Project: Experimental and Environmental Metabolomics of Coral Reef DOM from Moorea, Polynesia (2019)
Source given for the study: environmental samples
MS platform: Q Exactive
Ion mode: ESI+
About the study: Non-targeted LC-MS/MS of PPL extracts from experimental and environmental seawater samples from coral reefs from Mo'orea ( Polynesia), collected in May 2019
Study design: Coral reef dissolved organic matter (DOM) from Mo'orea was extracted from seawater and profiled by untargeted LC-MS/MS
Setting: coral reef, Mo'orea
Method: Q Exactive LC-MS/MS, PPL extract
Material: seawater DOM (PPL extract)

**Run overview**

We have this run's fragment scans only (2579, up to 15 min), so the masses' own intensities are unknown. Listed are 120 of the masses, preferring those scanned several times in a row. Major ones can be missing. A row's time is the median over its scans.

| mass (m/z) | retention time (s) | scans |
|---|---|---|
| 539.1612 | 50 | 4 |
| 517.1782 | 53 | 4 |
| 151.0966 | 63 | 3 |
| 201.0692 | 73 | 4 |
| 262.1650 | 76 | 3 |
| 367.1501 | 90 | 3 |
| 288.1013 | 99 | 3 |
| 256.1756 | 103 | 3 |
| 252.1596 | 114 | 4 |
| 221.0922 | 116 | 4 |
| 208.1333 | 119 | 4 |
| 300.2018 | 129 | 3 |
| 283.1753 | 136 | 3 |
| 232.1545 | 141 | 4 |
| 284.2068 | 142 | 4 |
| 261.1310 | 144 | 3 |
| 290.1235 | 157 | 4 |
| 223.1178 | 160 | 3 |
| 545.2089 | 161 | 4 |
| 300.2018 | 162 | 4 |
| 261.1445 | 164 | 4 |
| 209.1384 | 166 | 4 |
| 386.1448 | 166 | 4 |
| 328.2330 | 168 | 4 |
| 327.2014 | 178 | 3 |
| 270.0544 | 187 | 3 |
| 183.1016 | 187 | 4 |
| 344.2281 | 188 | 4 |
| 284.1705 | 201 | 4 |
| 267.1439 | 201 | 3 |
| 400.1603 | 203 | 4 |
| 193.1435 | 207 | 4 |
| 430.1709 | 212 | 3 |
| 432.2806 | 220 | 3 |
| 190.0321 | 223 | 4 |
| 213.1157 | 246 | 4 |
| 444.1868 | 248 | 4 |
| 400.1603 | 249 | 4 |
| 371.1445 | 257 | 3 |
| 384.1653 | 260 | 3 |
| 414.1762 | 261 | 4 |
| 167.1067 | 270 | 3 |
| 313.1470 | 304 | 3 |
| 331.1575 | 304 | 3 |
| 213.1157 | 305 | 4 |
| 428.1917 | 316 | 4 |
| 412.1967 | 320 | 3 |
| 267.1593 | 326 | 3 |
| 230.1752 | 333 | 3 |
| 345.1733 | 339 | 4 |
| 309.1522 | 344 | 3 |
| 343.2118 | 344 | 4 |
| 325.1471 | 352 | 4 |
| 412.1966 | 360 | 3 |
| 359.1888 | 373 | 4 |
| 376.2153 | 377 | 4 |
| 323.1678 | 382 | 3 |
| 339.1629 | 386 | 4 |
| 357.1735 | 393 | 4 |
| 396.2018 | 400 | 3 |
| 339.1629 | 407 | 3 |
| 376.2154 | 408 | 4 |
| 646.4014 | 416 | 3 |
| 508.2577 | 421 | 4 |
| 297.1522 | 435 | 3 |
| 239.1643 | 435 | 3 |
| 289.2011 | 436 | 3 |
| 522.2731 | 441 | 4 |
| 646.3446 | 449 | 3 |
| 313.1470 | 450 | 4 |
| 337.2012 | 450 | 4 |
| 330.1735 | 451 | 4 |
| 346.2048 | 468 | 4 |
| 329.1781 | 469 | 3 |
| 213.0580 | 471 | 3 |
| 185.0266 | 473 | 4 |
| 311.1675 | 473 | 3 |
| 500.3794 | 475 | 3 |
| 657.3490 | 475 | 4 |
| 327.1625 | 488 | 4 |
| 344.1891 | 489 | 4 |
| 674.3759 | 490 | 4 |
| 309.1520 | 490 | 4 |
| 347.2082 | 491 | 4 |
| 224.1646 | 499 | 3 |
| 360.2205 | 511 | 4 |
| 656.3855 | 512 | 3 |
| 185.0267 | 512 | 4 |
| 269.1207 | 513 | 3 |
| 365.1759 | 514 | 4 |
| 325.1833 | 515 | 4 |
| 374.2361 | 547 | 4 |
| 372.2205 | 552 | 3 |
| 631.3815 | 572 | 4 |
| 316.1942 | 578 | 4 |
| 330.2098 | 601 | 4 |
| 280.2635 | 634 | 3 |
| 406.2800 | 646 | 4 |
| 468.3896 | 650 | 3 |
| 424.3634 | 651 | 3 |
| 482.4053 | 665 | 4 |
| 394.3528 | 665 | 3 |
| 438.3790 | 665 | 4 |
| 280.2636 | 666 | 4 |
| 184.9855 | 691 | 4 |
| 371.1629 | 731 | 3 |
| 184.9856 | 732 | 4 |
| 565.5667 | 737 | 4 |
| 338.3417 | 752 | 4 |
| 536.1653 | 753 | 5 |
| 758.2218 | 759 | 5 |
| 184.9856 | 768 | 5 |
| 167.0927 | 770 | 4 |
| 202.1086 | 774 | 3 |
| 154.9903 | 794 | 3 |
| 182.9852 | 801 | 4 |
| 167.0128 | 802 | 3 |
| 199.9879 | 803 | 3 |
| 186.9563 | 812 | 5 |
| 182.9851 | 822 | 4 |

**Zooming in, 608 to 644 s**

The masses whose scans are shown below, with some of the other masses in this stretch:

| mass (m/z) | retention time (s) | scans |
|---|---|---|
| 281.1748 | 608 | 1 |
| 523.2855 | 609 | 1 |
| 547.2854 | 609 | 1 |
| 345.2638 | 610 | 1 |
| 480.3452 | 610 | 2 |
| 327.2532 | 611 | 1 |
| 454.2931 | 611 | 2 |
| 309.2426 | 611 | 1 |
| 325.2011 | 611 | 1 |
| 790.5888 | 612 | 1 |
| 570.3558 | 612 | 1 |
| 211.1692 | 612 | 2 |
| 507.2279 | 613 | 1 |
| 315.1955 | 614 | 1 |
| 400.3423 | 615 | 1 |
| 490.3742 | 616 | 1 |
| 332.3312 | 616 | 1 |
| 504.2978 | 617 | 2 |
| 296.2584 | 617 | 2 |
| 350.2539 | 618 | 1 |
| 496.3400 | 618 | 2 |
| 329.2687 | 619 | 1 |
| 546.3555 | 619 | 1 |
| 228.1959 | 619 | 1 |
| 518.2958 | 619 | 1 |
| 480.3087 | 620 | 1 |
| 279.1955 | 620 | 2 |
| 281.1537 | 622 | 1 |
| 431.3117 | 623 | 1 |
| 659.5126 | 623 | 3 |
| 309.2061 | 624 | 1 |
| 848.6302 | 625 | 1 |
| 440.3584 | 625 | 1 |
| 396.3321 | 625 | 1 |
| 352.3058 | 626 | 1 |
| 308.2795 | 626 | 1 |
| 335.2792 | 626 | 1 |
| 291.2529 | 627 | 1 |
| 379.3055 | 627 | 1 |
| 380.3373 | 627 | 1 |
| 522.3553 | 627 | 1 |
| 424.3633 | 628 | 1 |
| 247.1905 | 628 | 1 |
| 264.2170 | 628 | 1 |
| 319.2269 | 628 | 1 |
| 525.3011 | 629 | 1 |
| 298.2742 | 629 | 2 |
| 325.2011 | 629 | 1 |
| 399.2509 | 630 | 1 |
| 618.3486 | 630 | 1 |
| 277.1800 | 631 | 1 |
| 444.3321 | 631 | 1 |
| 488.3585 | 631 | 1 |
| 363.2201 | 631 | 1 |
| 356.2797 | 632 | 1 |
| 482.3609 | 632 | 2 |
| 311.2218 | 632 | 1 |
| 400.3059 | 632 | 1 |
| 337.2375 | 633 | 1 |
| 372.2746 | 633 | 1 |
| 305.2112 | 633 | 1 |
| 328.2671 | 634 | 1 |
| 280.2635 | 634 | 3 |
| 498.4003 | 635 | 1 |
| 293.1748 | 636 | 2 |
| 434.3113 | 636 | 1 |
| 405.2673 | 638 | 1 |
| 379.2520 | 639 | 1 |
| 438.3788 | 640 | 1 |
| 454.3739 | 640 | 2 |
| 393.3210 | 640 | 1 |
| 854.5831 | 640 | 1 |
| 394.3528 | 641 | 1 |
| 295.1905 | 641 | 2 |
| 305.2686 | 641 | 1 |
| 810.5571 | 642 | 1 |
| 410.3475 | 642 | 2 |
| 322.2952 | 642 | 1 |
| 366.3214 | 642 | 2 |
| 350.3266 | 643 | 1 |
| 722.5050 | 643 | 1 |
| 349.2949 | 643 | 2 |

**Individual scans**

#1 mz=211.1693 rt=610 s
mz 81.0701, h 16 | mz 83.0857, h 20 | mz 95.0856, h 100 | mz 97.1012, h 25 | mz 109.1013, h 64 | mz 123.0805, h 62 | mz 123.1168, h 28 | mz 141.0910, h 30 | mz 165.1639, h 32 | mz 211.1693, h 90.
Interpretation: C13H23O2+; most likely C13H22O2 as [M+H]+. No structure assigned. Confidence 0.99.
Peaks: 211.1693: C13H23O2+ (precursor); 165.1639: C12H21+; 141.0910: C8H13O2+; 123.1168: C9H15+; 123.0805: C8H11O+; 109.1013: C8H13+; 97.1012: C7H13+; 95.0856: C7H11+; 83.0857: C6H11+; 81.0701: C6H9+

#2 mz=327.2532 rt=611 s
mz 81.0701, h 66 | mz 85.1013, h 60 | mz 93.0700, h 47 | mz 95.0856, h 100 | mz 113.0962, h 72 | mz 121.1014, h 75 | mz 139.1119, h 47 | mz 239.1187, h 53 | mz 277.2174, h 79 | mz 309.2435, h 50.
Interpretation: C19H35O4+; most likely C19H34O4 as [M+H]+. No structure assigned. Confidence 0.92. Likely class: Fatty Acyls.
Peaks: 309.2435: C19H33O3+; 139.1119: C9H15O+; 121.1014: C9H13+; 113.0962: C7H13O+; 95.0856: C7H11+; 93.0700: C7H9+; 85.1013: C6H13+; 81.0701: C6H9+

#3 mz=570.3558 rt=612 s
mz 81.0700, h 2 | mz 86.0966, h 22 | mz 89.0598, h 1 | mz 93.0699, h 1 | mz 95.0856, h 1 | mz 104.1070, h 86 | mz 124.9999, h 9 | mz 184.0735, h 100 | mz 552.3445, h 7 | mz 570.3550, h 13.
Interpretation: Level 3: LPC 22:5 | C30H52NO7P | [M+H]+. The chain is known only by its carbons and double bonds.
Peaks: 570.3550: C30H53NO7P+ (precursor); 552.3445: C30H51NO6P+; 184.0735: C5H15NO4P+; 124.9999: C2H6O4P+; 104.1070: C5H14NO+; 86.0966: C5H12N+

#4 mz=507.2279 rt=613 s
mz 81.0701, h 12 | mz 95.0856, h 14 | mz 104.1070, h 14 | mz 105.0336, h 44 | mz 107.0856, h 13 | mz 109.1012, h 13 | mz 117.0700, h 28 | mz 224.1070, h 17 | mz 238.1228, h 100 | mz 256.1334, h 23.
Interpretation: C32H31N2O4+; most likely C32H30N2O4 as [M+H]+. No structure assigned. Confidence 0.97. Likely class: Carboxylic acids and derivatives.
Chance of each structure for C32H30N2O4 [M+H]+: Asperphenamate, O=C(NC(COC(=O)C(Cc1ccccc1)NC(=O)c1ccccc1)Cc1ccccc1)c1ccccc1, p=0.16; not listed, p=0.84
Peaks: 256.1334: C16H18NO2+; 238.1228: C16H16NO+; 224.1070: C15H14NO+; 117.0700: C9H9+; 109.1012: C8H13+; 107.0856: C8H11+; 105.0336: C7H5O+; 104.1070: C5H14NO+; 95.0856: C7H11+; 81.0701: C6H9+

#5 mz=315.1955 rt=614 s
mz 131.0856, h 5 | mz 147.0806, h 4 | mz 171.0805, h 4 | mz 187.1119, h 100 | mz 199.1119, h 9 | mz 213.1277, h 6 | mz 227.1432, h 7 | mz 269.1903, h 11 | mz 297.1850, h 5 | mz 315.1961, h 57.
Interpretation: Level 3: C20H26O3 | [M+H]+ | 1,4a-dimethyl-9-oxo-7-propan-2-yl-3,4,10,10a-tetrahydro-2H-phenanthrene-1-carboxylic acid or isomer | CC(C)c1ccc2c(c1)C(=O)CC1C(C)(C(=O)O)CCCC21C.
Peaks: 315.1961: C20H27O3+ (precursor); 269.1903: C19H25O+; 227.1432: C16H19O+; 213.1277: C15H17O+; 199.1119: C14H15O+; 187.1119: C13H15O+; 171.0805: C12H11O+; 147.0806: C10H11O+; 131.0856: C10H11+

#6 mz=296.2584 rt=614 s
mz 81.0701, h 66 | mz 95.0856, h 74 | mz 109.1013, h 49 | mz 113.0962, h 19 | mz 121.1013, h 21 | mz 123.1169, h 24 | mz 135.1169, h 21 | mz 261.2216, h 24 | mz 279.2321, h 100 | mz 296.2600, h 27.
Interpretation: Ion formula C18H34NO2+; adduct and structure open. Confidence 1.00.
Peaks: 296.2600: C18H34NO2+ (precursor); 279.2321: C18H31O2+; 261.2216: C18H29O+; 135.1169: C10H15+; 123.1169: C9H15+; 121.1013: C9H13+; 113.0962: C7H13O+; 109.1013: C8H13+; 95.0856: C7H11+; 81.0701: C6H9+

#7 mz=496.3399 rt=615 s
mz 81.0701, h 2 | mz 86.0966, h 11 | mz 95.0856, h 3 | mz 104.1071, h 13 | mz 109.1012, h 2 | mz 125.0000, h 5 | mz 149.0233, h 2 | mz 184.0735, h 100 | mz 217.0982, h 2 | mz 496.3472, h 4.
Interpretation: lysophosphatidylcholine; LPC 16:0; C24H50NO7P; [M+H]+. The spectrum gives chain length, not branching or attachment site.
Peaks: 184.0735: C5H15NO4P+; 125.0000: C2H6O4P+; 104.1071: C5H14NO+; 86.0966: C5H12N+

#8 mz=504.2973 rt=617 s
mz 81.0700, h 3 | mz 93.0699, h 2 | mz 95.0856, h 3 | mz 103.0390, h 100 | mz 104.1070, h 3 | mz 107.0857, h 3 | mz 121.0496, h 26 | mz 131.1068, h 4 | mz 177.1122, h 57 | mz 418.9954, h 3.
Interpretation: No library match. No formula scored well. Small ions: 121.0496 C4H9O4+, 103.0390 C4H7O3+.

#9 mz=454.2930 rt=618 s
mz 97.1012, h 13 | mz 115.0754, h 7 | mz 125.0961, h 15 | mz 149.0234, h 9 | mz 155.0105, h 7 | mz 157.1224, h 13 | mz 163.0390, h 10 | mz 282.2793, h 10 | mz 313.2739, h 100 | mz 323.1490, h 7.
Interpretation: Level 3: LPE 16:0 | C21H44NO7P | [M+H]+. Branching and the place of the chain on the backbone are not determined.
Peaks: 313.2739: C19H37O3+; 282.2793: C18H36NO+; 163.0390: C9H7O3+; 157.1224: C9H17O2+; 155.0105: C3H8O5P+; 149.0234: C8H5O3+; 125.0961: C8H13O+; 115.0754: C6H11O2+; 97.1012: C7H13+

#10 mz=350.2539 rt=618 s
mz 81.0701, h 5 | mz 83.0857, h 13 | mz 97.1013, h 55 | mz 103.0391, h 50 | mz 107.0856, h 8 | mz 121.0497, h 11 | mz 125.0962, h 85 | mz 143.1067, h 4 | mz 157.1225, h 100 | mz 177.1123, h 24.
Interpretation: C17H36NO6+; most likely C17H32O6 as [M+NH4]+. No structure assigned. Confidence 0.96.
Peaks: 177.1123: C8H17O4+; 157.1225: C9H17O2+; 143.1067: C8H15O2+; 125.0962: C8H13O+; 121.0497: C4H9O4+; 107.0856: C8H11+; 103.0391: C4H7O3+; 97.1013: C7H13+; 83.0857: C6H11+; 81.0701: C6H9+

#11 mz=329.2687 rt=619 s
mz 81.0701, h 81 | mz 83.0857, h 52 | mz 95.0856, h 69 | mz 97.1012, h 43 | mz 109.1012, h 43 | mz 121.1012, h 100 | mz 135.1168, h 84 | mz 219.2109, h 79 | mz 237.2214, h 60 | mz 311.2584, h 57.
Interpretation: Ion formula C19H37O4+; adduct and structure open. Confidence 1.00. Likely class: Glycerolipids.
Peaks: 311.2584: C19H35O3+; 237.2214: C16H29O+; 219.2109: C16H27+; 135.1168: C10H15+; 121.1012: C9H13+; 109.1012: C8H13+; 97.1012: C7H13+; 95.0856: C7H11+; 83.0857: C6H11+; 81.0701: C6H9+

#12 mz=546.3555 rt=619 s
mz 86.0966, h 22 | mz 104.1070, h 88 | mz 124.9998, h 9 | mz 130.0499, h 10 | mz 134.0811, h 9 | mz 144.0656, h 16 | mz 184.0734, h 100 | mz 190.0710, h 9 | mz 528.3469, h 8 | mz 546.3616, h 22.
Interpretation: Fragments are those of a lysophosphatidylcholine. Mass fits LPC 20:3, C28H52NO7P, as [M+H]+. Double-bond position and branching are not determined.
Peaks: 546.3616: C28H53NO7P+ (precursor); 184.0734: C5H15NO4P+; 144.0656: C6H10NO3+; 134.0811: C5H12NO3+; 130.0499: C5H8NO3+; 124.9998: C2H6O4P+; 104.1070: C5H14NO+; 86.0966: C5H12N+

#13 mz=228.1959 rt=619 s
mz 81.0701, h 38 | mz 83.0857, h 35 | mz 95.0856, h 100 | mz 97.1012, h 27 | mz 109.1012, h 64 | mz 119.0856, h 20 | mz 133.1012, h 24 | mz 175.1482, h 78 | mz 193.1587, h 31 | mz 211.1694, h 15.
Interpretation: Ion formula C13H26NO2+; adduct and structure open. Confidence 1.00. Likely class: Fatty Acyls.
Peaks: 211.1694: C13H23O2+; 193.1587: C13H21O+; 175.1482: C13H19+; 133.1012: C10H13+; 119.0856: C9H11+; 109.1012: C8H13+; 97.1012: C7H13+; 95.0856: C7H11+; 83.0857: C6H11+; 81.0701: C6H9+

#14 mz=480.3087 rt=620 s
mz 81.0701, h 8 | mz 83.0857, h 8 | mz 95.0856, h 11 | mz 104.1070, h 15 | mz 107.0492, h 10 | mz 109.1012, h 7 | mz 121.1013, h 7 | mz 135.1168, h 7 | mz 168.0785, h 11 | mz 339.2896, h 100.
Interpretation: Level 3: LPE 18:1 | C23H46NO7P | [M+H]+. Double-bond position and branching are not determined.
Peaks: 339.2896: C21H39O3+; 168.0785: C5H15NO3P+; 135.1168: C10H15+; 121.1013: C9H13+; 109.1012: C8H13+; 107.0492: C7H7O+; 95.0856: C7H11+; 83.0857: C6H11+; 81.0701: C6H9+

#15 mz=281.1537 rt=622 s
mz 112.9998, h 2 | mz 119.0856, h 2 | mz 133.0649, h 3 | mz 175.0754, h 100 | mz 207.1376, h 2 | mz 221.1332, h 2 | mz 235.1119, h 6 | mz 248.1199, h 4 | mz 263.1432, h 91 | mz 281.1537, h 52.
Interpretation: C19H21O2+; most likely C19H20O2 as [M+H]+. No structure assigned. Confidence 0.84.
Peaks: 281.1537: C19H21O2+ (precursor); 263.1432: C19H19O+; 235.1119: C17H15O+; 175.0754: C11H11O2+

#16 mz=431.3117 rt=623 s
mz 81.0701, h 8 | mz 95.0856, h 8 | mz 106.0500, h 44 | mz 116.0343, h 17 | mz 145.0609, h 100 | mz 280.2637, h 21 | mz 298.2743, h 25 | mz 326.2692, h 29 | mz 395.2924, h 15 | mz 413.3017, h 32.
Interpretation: C22H43N2O6+; most likely C22H42N2O6 as [M+H]+. No structure assigned. Confidence 0.98. Likely class: Carboxylic acids and derivatives.
Peaks: 413.3017: C22H41N2O5+; 326.2692: C19H36NO3+; 298.2743: C18H36NO2+; 280.2637: C18H34NO+; 145.0609: C5H9N2O3+; 116.0343: C4H6NO3+; 106.0500: C3H8NO3+; 95.0856: C7H11+; 81.0701: C6H9+

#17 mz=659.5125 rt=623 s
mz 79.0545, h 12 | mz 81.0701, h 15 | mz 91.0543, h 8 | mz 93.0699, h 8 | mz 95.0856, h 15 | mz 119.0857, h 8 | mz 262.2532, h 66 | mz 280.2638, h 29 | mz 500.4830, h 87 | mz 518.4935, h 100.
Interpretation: C36H72N2O6P+; most likely C36H71N2O6P as [M+H]+. No structure assigned. Confidence 1.00. Likely class: Organic phosphoric acids and derivatives.
Peaks: 518.4935: C34H64NO2+; 500.4830: C34H62NO+; 280.2638: C18H34NO+; 262.2532: C18H32N+; 119.0857: C9H11+; 95.0856: C7H11+; 93.0699: C7H9+; 91.0543: C7H7+; 81.0701: C6H9+; 79.0545: C6H7+

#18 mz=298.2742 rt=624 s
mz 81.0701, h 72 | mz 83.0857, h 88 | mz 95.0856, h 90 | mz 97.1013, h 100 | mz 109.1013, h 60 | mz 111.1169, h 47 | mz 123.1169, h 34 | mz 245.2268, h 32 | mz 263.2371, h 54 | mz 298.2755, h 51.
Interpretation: Ion formula C18H36NO2+; adduct and structure open. Confidence 1.00. Likely class: Fatty Acyls.
Peaks: 298.2755: C18H36NO2+ (precursor); 263.2371: C18H31O+; 245.2268: C18H29+; 123.1169: C9H15+; 111.1169: C8H15+; 109.1013: C8H13+; 97.1013: C7H13+; 95.0856: C7H11+; 83.0857: C6H11+; 81.0701: C6H9+

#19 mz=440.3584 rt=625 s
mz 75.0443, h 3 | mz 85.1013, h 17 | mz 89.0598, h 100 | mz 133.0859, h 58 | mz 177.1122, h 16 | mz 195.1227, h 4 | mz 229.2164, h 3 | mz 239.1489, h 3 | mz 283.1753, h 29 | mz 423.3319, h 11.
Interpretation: C22H50NO7+; most likely C22H46O7 as [M+NH4]+. No structure assigned. Confidence 0.99.
Chance of each structure for C22H46O7 [M+NH4]+: CCCCCCCCCCOCCOCCOCCOCCOCCOCCO, p=0.45; CC(C)CCCCCCCOCCOCCOCCOCCOCCOCCO, p=0.06; not listed, p=0.49
Peaks: 423.3319: C22H47O7+; 283.1753: C12H27O7+; 177.1122: C8H17O4+; 133.0859: C6H13O3+; 89.0598: C4H9O2+; 85.1013: C6H13+

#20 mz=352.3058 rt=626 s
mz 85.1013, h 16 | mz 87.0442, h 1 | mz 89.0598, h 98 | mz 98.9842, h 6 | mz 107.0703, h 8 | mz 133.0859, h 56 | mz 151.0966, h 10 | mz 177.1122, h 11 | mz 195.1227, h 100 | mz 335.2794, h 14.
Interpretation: C18H42NO5+; most likely C18H38O5 as [M+NH4]+. No structure assigned. Confidence 0.98. Likely class: Organooxygen compounds.
Chance of each structure for C18H38O5 [M+NH4]+: 2-[2-[2-(2-decoxyethoxy)ethoxy]ethoxy]ethanol, CCCCCCCCCCOCCOCCOCCOCCO, p=0.37; 2-[2-[2-[2-(8-methylnonoxy)ethoxy]ethoxy]ethoxy]ethanol, CC(C)CCCCCCCOCCOCCOCCOCCO, p=0.05; not listed, p=0.58
Peaks: 335.2794: C18H39O5+; 195.1227: C8H19O5+; 151.0966: C6H15O4+; 107.0703: C4H11O3+; 85.1013: C6H13+

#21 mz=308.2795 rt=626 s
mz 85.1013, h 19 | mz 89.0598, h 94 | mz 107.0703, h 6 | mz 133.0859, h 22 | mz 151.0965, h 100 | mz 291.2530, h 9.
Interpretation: [M+NH4]+ of C16H34O4; a weak lead is 2-[2-(2-decoxyethoxy)ethoxy]ethanol, CCCCCCCCCCOCCOCCOCCO or something close to it. Confidence 0.56. Likely class: Organooxygen compounds.
Peaks: 291.2530: C16H35O4+; 151.0965: C6H15O4+; 107.0703: C4H11O3+; 85.1013: C6H13+

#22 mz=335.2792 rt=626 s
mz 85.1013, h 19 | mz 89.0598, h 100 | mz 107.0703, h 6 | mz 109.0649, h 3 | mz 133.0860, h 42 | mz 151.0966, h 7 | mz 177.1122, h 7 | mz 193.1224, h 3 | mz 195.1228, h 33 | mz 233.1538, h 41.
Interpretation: Elutes with scan 20, and the two masses fit one molecule, C18H38O5, as [M+NH4]+ there and [M+H]+ here. That would make the ion C18H39O5+.
Peaks: 195.1228: C8H19O5+; 151.0966: C6H15O4+; 107.0703: C4H11O3+; 85.1013: C6H13+

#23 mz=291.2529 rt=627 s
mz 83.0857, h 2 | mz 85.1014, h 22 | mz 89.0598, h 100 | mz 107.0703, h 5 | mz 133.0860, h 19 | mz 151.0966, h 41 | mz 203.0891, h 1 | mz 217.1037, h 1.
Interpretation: Appears at about the same time as scan 21, and the two masses fit one molecule, C16H34O4, as [M+NH4]+ there and [M+H]+ here. The ion is then C16H35O4+.
Peaks: 151.0966: C6H15O4+; 107.0703: C4H11O3+; 85.1014: C6H13+

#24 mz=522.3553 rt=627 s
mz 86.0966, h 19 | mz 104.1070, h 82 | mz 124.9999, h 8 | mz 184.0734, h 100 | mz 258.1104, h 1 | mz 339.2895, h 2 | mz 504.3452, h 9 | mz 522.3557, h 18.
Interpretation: Fragments are those of a lysophosphatidylcholine. Mass fits LPC 18:1, C26H52NO7P, as [M+H]+. Double-bond position and branching are not determined.
Peaks: 522.3557: C26H53NO7P+ (precursor); 504.3452: C26H51NO6P+; 184.0734: C5H15NO4P+; 124.9999: C2H6O4P+; 104.1070: C5H14NO+; 86.0966: C5H12N+

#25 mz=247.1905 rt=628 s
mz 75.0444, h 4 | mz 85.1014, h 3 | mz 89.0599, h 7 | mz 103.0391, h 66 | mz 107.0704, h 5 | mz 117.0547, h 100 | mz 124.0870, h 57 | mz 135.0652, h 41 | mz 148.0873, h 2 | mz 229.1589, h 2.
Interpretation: C13H27O4+; most likely C13H26O4 as [M+H]+. No structure assigned. Confidence 0.93.
Peaks: 135.0652: C5H11O4+; 117.0547: C5H9O3+; 107.0704: C4H11O3+; 103.0391: C4H7O3+; 89.0599: C4H9O2+; 75.0444: C3H7O2+

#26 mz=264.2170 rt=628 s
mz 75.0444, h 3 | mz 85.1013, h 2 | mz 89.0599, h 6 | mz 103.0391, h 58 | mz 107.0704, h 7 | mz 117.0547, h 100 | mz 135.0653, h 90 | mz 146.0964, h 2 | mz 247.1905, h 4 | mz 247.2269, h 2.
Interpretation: Comes out with scan 25, and the two masses fit one molecule, C13H26O4, as [M+H]+ there and [M+NH4]+ here. The ion is then C13H30NO4+.
Peaks: 135.0653: C5H11O4+; 117.0547: C5H9O3+; 107.0704: C4H11O3+; 103.0391: C4H7O3+; 89.0599: C4H9O2+

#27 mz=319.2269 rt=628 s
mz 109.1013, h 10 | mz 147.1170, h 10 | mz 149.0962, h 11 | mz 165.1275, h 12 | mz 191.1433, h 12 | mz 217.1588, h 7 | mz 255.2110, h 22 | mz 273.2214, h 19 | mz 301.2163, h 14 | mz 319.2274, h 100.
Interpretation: Ion formula C20H31O3+; adduct and structure open. Confidence 1.00.
Peaks: 319.2274: C20H31O3+ (precursor); 301.2163: C20H29O2+; 273.2214: C19H29O+; 255.2110: C19H27+; 217.1588: C15H21O+; 191.1433: C13H19O+; 165.1275: C11H17O+; 149.0962: C10H13O+; 147.1170: C11H15+; 109.1013: C8H13+

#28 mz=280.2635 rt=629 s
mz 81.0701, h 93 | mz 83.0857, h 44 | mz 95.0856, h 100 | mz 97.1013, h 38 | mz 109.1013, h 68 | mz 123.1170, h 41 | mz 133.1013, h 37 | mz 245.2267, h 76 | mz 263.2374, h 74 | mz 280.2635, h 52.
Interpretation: Ion formula C18H34NO+; adduct and structure open. Confidence 0.99. Likely class: Fatty Acyls.
Peaks: 280.2635: C18H34NO+ (precursor); 263.2374: C18H31O+; 245.2267: C18H29+; 133.1013: C10H13+; 123.1170: C9H15+; 109.1013: C8H13+; 97.1013: C7H13+; 95.0856: C7H11+; 83.0857: C6H11+; 81.0701: C6H9+

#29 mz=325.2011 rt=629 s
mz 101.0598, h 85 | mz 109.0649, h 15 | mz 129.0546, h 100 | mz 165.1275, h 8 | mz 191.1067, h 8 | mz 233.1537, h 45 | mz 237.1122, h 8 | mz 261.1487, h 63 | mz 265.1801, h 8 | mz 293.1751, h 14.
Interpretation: C18H29O5+; most likely C18H28O5 as [M+H]+. No structure assigned. Confidence 0.90.
Peaks: 293.1751: C17H25O4+; 265.1801: C16H25O3+; 261.1487: C16H21O3+; 237.1122: C13H17O4+; 233.1537: C15H21O2+; 191.1067: C12H15O2+; 165.1275: C11H17O+; 129.0546: C6H9O3+; 109.0649: C7H9O+; 101.0598: C5H9O2+

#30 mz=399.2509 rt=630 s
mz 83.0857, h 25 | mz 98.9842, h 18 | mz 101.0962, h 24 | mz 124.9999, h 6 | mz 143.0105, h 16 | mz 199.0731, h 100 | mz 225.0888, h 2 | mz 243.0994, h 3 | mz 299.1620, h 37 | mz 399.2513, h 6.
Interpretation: Tri(butoxyethyl)phosphate, C18H39O7P, [M+H]+, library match (level 2). SMILES CCCCOCCOP(=O)(OCCOCCCC)OCCOCCCC.
Peaks: 399.2513: C18H40O7P+ (precursor); 299.1620: C12H28O6P+ (*OP(=O)(OCCOCCCC)OCCOCCCC); 243.0994: C8H20O6P+; 225.0888: C8H18O5P+; 199.0731: C6H16O5P+; 143.0105: C2H8O5P+; 124.9999: C2H6O4P+; 101.0962: C6H13O+ (*CCOCCCC); 98.9842: H4O4P+; 83.0857: C6H11+

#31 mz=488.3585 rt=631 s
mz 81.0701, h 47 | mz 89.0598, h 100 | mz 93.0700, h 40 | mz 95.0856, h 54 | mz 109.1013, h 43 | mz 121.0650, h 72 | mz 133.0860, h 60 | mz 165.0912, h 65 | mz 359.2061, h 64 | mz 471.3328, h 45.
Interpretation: Ion formula C26H50NO7+; adduct and structure open. Confidence 1.00. Likely class: Benzene and substituted derivatives.
Peaks: 471.3328: C26H47O7+; 359.2061: C18H31O7+; 165.0912: C10H13O2+; 121.0650: C8H9O+; 109.1013: C8H13+; 95.0856: C7H11+; 93.0700: C7H9+; 81.0701: C6H9+

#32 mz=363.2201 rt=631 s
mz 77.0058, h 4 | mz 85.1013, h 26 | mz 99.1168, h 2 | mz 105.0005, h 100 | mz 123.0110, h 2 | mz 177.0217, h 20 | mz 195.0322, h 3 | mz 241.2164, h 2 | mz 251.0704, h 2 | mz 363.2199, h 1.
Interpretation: C18H35O5S+; most likely C18H34O5S as [M+H]+. No structure assigned. Confidence 0.98. Likely class: Carboxylic acids and derivatives.
Chance of each structure for C18H34O5S [M+H]+: CCCCCCCCCCCCOC(=O)CCS(=O)CCC(=O)O (in silico), p=0.12; not listed, p=0.88
Peaks: 363.2199: C18H35O5S+ (precursor); 177.0217: C6H9O4S+; 105.0005: C3H5O2S+; 85.1013: C6H13+

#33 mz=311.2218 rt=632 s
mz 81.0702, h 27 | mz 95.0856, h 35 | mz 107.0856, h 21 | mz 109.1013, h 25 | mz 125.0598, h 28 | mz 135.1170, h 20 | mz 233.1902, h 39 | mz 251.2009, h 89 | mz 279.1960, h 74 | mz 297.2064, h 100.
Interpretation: Ion formula C18H31O4+; adduct and structure open. Confidence 0.99.
Peaks: 297.2064: C17H29O4+; 279.1960: C17H27O3+; 251.2009: C16H27O2+; 233.1902: C16H25O+; 135.1170: C10H15+; 125.0598: C7H9O2+; 109.1013: C8H13+; 107.0856: C8H11+; 95.0856: C7H11+; 81.0702: C6H9+

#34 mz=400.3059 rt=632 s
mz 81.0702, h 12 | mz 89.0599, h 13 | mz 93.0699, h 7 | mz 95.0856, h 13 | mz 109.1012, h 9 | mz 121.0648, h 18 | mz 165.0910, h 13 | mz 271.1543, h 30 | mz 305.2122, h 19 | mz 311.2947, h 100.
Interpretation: Best ion formula, uncertain: C22H42NO5+. Confidence 0.79.
Peaks: 311.2947: C20H39O2+; 305.2122: C19H29O3+; 271.1543: C14H23O5+; 165.0910: C10H13O2+; 121.0648: C8H9O+; 109.1012: C8H13+; 95.0856: C7H11+; 93.0699: C7H9+; 81.0702: C6H9+

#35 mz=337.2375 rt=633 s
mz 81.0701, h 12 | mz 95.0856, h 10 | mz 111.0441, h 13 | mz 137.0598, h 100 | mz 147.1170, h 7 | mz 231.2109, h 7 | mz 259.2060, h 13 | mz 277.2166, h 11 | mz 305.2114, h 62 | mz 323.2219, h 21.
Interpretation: Ion formula C20H33O4+; adduct and structure open. Confidence 1.00.
Peaks: 323.2219: C19H31O4+; 305.2114: C19H29O3+; 277.2166: C18H29O2+; 259.2060: C18H27O+; 231.2109: C17H27+; 147.1170: C11H15+; 137.0598: C8H9O2+; 111.0441: C6H7O2+; 95.0856: C7H11+; 81.0701: C6H9+

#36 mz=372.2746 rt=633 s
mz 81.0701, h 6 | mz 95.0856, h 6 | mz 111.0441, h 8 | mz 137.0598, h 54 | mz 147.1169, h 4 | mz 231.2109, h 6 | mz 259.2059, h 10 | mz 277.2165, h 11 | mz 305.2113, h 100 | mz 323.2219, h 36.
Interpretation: Ion formula C20H38NO5+; adduct and structure open. Confidence 0.99.
Peaks: 323.2219: C19H31O4+; 305.2113: C19H29O3+; 277.2165: C18H29O2+; 259.2059: C18H27O+; 231.2109: C17H27+; 147.1169: C11H15+; 137.0598: C8H9O2+; 111.0441: C6H7O2+; 95.0856: C7H11+; 81.0701: C6H9+

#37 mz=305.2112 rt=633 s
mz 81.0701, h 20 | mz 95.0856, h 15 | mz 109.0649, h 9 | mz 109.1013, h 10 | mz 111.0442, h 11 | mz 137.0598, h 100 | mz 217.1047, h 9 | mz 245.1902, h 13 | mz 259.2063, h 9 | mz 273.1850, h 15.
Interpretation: Ion formula C19H29O3+; adduct and structure open. Confidence 0.98.
Peaks: 273.1850: C18H25O2+; 259.2063: C18H27O+; 245.1902: C17H25O+; 137.0598: C8H9O2+; 111.0442: C6H7O2+; 109.1013: C8H13+; 109.0649: C7H9O+; 95.0856: C7H11+; 81.0701: C6H9+

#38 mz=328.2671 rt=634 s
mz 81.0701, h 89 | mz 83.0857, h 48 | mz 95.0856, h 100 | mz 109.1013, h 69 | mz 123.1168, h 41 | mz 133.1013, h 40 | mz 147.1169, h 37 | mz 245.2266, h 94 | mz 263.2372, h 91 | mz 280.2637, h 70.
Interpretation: Formula C19H37NOS ([M+H]+), rings plus double bonds: 2. No structure assigned.
Peaks: 280.2637: C18H34NO+; 263.2372: C18H31O+; 245.2266: C18H29+; 147.1169: C11H15+; 133.1013: C10H13+; 123.1168: C9H15+; 109.1013: C8H13+; 95.0856: C7H11+; 83.0857: C6H11+; 81.0701: C6H9+

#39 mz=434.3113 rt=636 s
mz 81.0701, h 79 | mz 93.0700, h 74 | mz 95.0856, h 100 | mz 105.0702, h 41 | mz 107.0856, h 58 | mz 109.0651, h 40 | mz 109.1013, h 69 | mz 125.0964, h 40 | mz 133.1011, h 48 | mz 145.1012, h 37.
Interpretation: Best ion formula, uncertain: C22H44NO7+. Confidence 0.75.
Peaks: 145.1012: C11H13+; 133.1011: C10H13+; 125.0964: C8H13O+; 109.1013: C8H13+; 109.0651: C7H9O+; 107.0856: C8H11+; 105.0702: C8H9+; 95.0856: C7H11+; 93.0700: C7H9+; 81.0701: C6H9+

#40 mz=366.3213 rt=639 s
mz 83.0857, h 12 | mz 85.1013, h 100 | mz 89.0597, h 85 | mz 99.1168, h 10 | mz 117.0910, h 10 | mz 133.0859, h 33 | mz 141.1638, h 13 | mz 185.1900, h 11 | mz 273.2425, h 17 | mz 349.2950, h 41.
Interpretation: C19H44NO5+; most likely C19H40O5 as [M+NH4]+. No structure assigned. Confidence 0.99. Likely class: Organooxygen compounds.
Peaks: 349.2950: C19H41O5+; 273.2425: C16H33O3+; 185.1900: C12H25O+; 141.1638: C10H21+; 117.0910: C6H13O2+; 99.1168: C7H15+; 85.1013: C6H13+; 83.0857: C6H11+

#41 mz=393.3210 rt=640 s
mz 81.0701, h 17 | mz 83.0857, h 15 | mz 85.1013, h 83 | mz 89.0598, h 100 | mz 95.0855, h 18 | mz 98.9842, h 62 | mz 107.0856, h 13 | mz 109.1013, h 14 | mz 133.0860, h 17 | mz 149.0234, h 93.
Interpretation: C21H45O6+; most likely C21H44O6 as [M+H]+. No structure assigned. Confidence 0.92. Likely class: Organooxygen compounds.
Peaks: 109.1013: C8H13+; 107.0856: C8H11+; 95.0855: C7H11+; 85.1013: C6H13+; 83.0857: C6H11+; 81.0701: C6H9+

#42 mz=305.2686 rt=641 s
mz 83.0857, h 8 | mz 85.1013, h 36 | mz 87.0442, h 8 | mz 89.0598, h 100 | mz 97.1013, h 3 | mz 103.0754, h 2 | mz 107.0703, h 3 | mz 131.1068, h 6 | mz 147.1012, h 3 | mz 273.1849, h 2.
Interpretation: C17H37O4+; most likely C17H36O4 as [M+H]+. No structure assigned. Confidence 0.99. Likely class: Organooxygen compounds.
Chance of each structure for C17H36O4 [M+H]+: CCCCCCCCCCOCCOCCOCC(C)O (in silico), p=0.17; CCCCCCCCCCOCCOCCOCCCO (in silico), p=0.03; not listed, p=0.80
Peaks: 131.1068: C7H15O2+; 87.0442: C4H7O2+; 85.1013: C6H13+; 83.0857: C6H11+

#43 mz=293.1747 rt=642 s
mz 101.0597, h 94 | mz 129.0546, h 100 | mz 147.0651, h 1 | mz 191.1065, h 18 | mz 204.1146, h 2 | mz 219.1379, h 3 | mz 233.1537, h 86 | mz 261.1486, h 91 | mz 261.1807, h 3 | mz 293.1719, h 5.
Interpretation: C17H25O4+; most likely C17H24O4 as [M+H]+. No structure assigned. Confidence 1.00.
Chance of each structure for C17H24O4 [M+H]+: COC(=O)CCCC(=O)c1cc(C(C)C)c(OC)cc1C, p=0.11; methyl 5-(4-ethoxy-2,3,6-trimethylphenyl)-5-oxopentanoate, CCOc1cc(C)c(C(=O)CCCC(=O)OC)c(C)c1C, p=0.06; not listed, p=0.83
Peaks: 293.1719: C17H25O4+ (precursor); 261.1486: C16H21O3+; 233.1537: C15H21O2+; 191.1065: C12H15O2+; 129.0546: C6H9O3+; 101.0597: C5H9O2+

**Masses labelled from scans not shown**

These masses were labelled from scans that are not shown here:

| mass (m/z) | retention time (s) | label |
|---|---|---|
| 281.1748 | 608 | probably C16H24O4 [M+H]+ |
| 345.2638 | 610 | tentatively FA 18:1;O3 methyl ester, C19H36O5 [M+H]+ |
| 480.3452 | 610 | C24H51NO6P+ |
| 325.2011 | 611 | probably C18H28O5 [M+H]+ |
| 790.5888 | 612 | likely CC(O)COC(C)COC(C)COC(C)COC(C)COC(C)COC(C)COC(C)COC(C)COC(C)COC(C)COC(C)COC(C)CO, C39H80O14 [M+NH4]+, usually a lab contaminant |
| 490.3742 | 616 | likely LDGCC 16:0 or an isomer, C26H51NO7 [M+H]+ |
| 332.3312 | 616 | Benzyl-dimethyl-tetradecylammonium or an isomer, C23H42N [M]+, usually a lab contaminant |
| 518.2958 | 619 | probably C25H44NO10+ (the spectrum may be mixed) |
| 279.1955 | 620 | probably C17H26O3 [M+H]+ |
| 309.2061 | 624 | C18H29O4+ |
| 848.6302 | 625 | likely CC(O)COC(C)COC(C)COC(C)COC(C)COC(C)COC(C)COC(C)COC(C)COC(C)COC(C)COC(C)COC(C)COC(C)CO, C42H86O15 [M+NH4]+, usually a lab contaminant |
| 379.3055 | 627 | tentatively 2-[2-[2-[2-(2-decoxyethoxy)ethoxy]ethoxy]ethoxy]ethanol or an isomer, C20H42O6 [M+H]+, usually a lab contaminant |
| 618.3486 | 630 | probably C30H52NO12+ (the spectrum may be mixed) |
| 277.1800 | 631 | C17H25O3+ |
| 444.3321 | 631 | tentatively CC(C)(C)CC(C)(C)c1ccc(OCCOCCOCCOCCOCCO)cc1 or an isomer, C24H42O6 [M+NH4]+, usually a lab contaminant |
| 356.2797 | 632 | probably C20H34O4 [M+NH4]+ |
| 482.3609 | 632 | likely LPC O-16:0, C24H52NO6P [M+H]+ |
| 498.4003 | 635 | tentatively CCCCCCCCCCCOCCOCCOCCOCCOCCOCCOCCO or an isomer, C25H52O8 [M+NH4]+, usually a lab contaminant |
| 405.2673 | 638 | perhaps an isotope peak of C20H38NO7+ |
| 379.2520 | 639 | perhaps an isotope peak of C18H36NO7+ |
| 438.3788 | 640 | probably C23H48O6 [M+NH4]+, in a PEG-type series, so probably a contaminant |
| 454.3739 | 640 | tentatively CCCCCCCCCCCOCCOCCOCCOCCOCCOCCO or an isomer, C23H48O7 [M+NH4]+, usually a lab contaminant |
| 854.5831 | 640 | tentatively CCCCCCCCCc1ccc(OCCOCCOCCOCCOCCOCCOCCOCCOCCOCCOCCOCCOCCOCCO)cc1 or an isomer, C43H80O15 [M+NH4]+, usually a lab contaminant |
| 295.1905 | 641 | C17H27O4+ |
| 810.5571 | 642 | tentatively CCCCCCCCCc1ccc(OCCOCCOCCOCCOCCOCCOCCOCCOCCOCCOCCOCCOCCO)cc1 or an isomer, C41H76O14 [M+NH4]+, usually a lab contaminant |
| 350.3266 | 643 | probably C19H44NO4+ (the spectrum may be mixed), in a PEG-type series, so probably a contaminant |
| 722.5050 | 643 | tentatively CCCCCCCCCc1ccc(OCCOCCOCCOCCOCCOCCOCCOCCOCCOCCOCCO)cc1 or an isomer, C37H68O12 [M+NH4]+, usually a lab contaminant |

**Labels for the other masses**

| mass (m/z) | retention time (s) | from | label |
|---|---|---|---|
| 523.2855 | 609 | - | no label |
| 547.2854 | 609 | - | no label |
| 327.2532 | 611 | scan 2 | probably C19H34O4 [M+H]+ |
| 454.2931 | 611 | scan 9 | LPE 16:0, C21H44NO7P [M+H]+ |
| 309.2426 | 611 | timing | probably [M+H-2H2O]+ of the molecule that gives 345.2638 (tentatively FA 18:1;O3 methyl ester) |
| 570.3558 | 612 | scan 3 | LPC 22:5, C30H52NO7P [M+H]+ |
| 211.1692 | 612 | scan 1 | probably C13H22O2 [M+H]+ |
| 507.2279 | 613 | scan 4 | probably C32H30N2O4 [M+H]+ |
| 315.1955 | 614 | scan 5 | tentatively 1,4a-dimethyl-9-oxo-7-propan-2-yl-3,4,10,10a-tetrahydro-2H-phenanthrene-1-carboxylic acid or an isomer, C20H26O3 [M+H]+ |
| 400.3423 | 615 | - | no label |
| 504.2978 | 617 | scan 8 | no label |
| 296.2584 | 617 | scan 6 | C18H34NO2+ |
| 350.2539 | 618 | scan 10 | probably C17H32O6 [M+NH4]+ |
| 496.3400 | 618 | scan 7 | LPC 16:0, C24H50NO7P [M+H]+ |
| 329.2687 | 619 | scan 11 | C19H37O4+ |
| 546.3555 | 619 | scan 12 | LPC 20:3, C28H52NO7P [M+H]+ |
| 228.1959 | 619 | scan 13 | C13H26NO2+ |
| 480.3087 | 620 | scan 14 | LPE 18:1, C23H46NO7P [M+H]+ |
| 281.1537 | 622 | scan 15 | probably C19H20O2 [M+H]+ |
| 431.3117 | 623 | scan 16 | probably C22H42N2O6 [M+H]+ |
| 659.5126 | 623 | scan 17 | probably C36H71N2O6P [M+H]+ |
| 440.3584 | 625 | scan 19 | probably C22H46O7 [M+NH4]+ |
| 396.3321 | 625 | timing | probably [M+NH4]+ of the molecule that gives 379.3055 (C20H42O6), usually a lab contaminant |
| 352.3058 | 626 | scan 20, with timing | probably [M+NH4]+ of the molecule that gives 335.2792 (C18H38O5) |
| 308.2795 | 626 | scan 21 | tentatively 2-[2-(2-decoxyethoxy)ethoxy]ethanol or an isomer, C16H34O4 [M+NH4]+, usually a lab contaminant |
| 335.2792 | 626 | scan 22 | probably C18H38O5 [M+H]+ |
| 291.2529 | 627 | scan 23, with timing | probably [M+H]+ of the molecule that gives 308.2795 (tentatively 2-[2-(2-decoxyethoxy)ethoxy]ethanol or an isomer), usually a lab contaminant |
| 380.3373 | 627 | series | likely an ethoxylated polymer, in a series 44.026 Da apart in neutral mass |
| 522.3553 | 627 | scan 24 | LPC 18:1, C26H52NO7P [M+H]+ |
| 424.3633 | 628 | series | likely an ethoxylated polymer, in a series 44.026 Da apart in neutral mass |
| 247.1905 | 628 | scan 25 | probably C13H26O4 [M+H]+ |
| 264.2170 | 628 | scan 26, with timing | probably [M+NH4]+ of the molecule that gives 247.1905 (C13H26O4) |
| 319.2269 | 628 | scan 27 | C20H31O3+ |
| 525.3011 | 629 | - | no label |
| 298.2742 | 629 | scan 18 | C18H36NO2+ |
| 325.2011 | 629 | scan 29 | probably C18H28O5 [M+H]+ |
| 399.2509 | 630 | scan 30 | putatively Tri(butoxyethyl)phosphate, C18H39O7P [M+H]+, usually a lab contaminant |
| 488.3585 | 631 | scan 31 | C26H50NO7+ |
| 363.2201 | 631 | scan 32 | probably C18H34O5S [M+H]+ |
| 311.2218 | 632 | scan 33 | C18H31O4+ |
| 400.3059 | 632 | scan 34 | tentatively C22H42NO5+ |
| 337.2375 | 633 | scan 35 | C20H33O4+ |
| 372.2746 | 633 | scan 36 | C20H38NO5+ |
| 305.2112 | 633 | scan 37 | C19H29O3+ |
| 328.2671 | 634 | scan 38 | probably C19H37NOS [M+H]+ |
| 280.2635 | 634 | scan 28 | C18H34NO+ |
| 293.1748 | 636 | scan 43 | probably C17H24O4 [M+H]+ |
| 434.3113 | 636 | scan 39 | tentatively C22H44NO7+ |
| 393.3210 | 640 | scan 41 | probably C21H44O6 [M+H]+ |
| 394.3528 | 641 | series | likely an ethoxylated polymer, in a series 44.026 Da apart in neutral mass |
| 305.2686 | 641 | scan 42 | probably C17H36O4 [M+H]+ |
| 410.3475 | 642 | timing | probably [M+NH4]+ of the molecule that gives 393.3210 (C21H44O6) |
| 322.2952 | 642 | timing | probably [M+NH4]+ of the molecule that gives 305.2686 (C17H36O4) |
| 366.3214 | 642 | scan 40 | probably C19H40O5 [M+NH4]+, in a PEG-type series, so probably a contaminant |
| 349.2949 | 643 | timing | probably [M+H]+ of the molecule that gives 366.3214 (C19H40O5), in a PEG-type series, so probably a contaminant |

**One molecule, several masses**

- At 610 s, 2 masses probably come from one molecule, tentatively FA 18:1;O3 methyl ester (C19H36O5): 345.2638 [M+H]+ and 309.2426 [M+H-2H2O]+.
- At 626 s, 2 masses probably come from one molecule, tentatively 2-[2-(2-decoxyethoxy)ethoxy]ethanol or an isomer (C16H34O4), usually a lab contaminant: 308.2795 [M+NH4]+ and 291.2529 [M+H]+.
- At 626 s, 2 masses probably come from one molecule, C18H38O5: 335.2792 [M+H]+ and 352.3058 [M+NH4]+.
- At 627 s, 2 masses probably come from one molecule, tentatively 2-[2-[2-[2-(2-decoxyethoxy)ethoxy]ethoxy]ethoxy]ethanol or an isomer (C20H42O6), usually a lab contaminant: 379.3055 [M+H]+ and 396.3321 [M+NH4]+.
- At 628 s, 2 masses probably come from one molecule, C13H26O4: 247.1905 [M+H]+ and 264.2170 [M+NH4]+.
- At 640 s, 2 masses probably come from one molecule, C21H44O6: 393.3210 [M+H]+ and 410.3475 [M+NH4]+.
- At 641 s, 2 masses probably come from one molecule, C17H36O4: 305.2686 [M+H]+ and 322.2952 [M+NH4]+.
- At 642 s, 2 masses probably come from one molecule, C19H40O5, in a PEG-type series, so probably a contaminant: 366.3214 [M+NH4]+ and 349.2949 [M+H]+.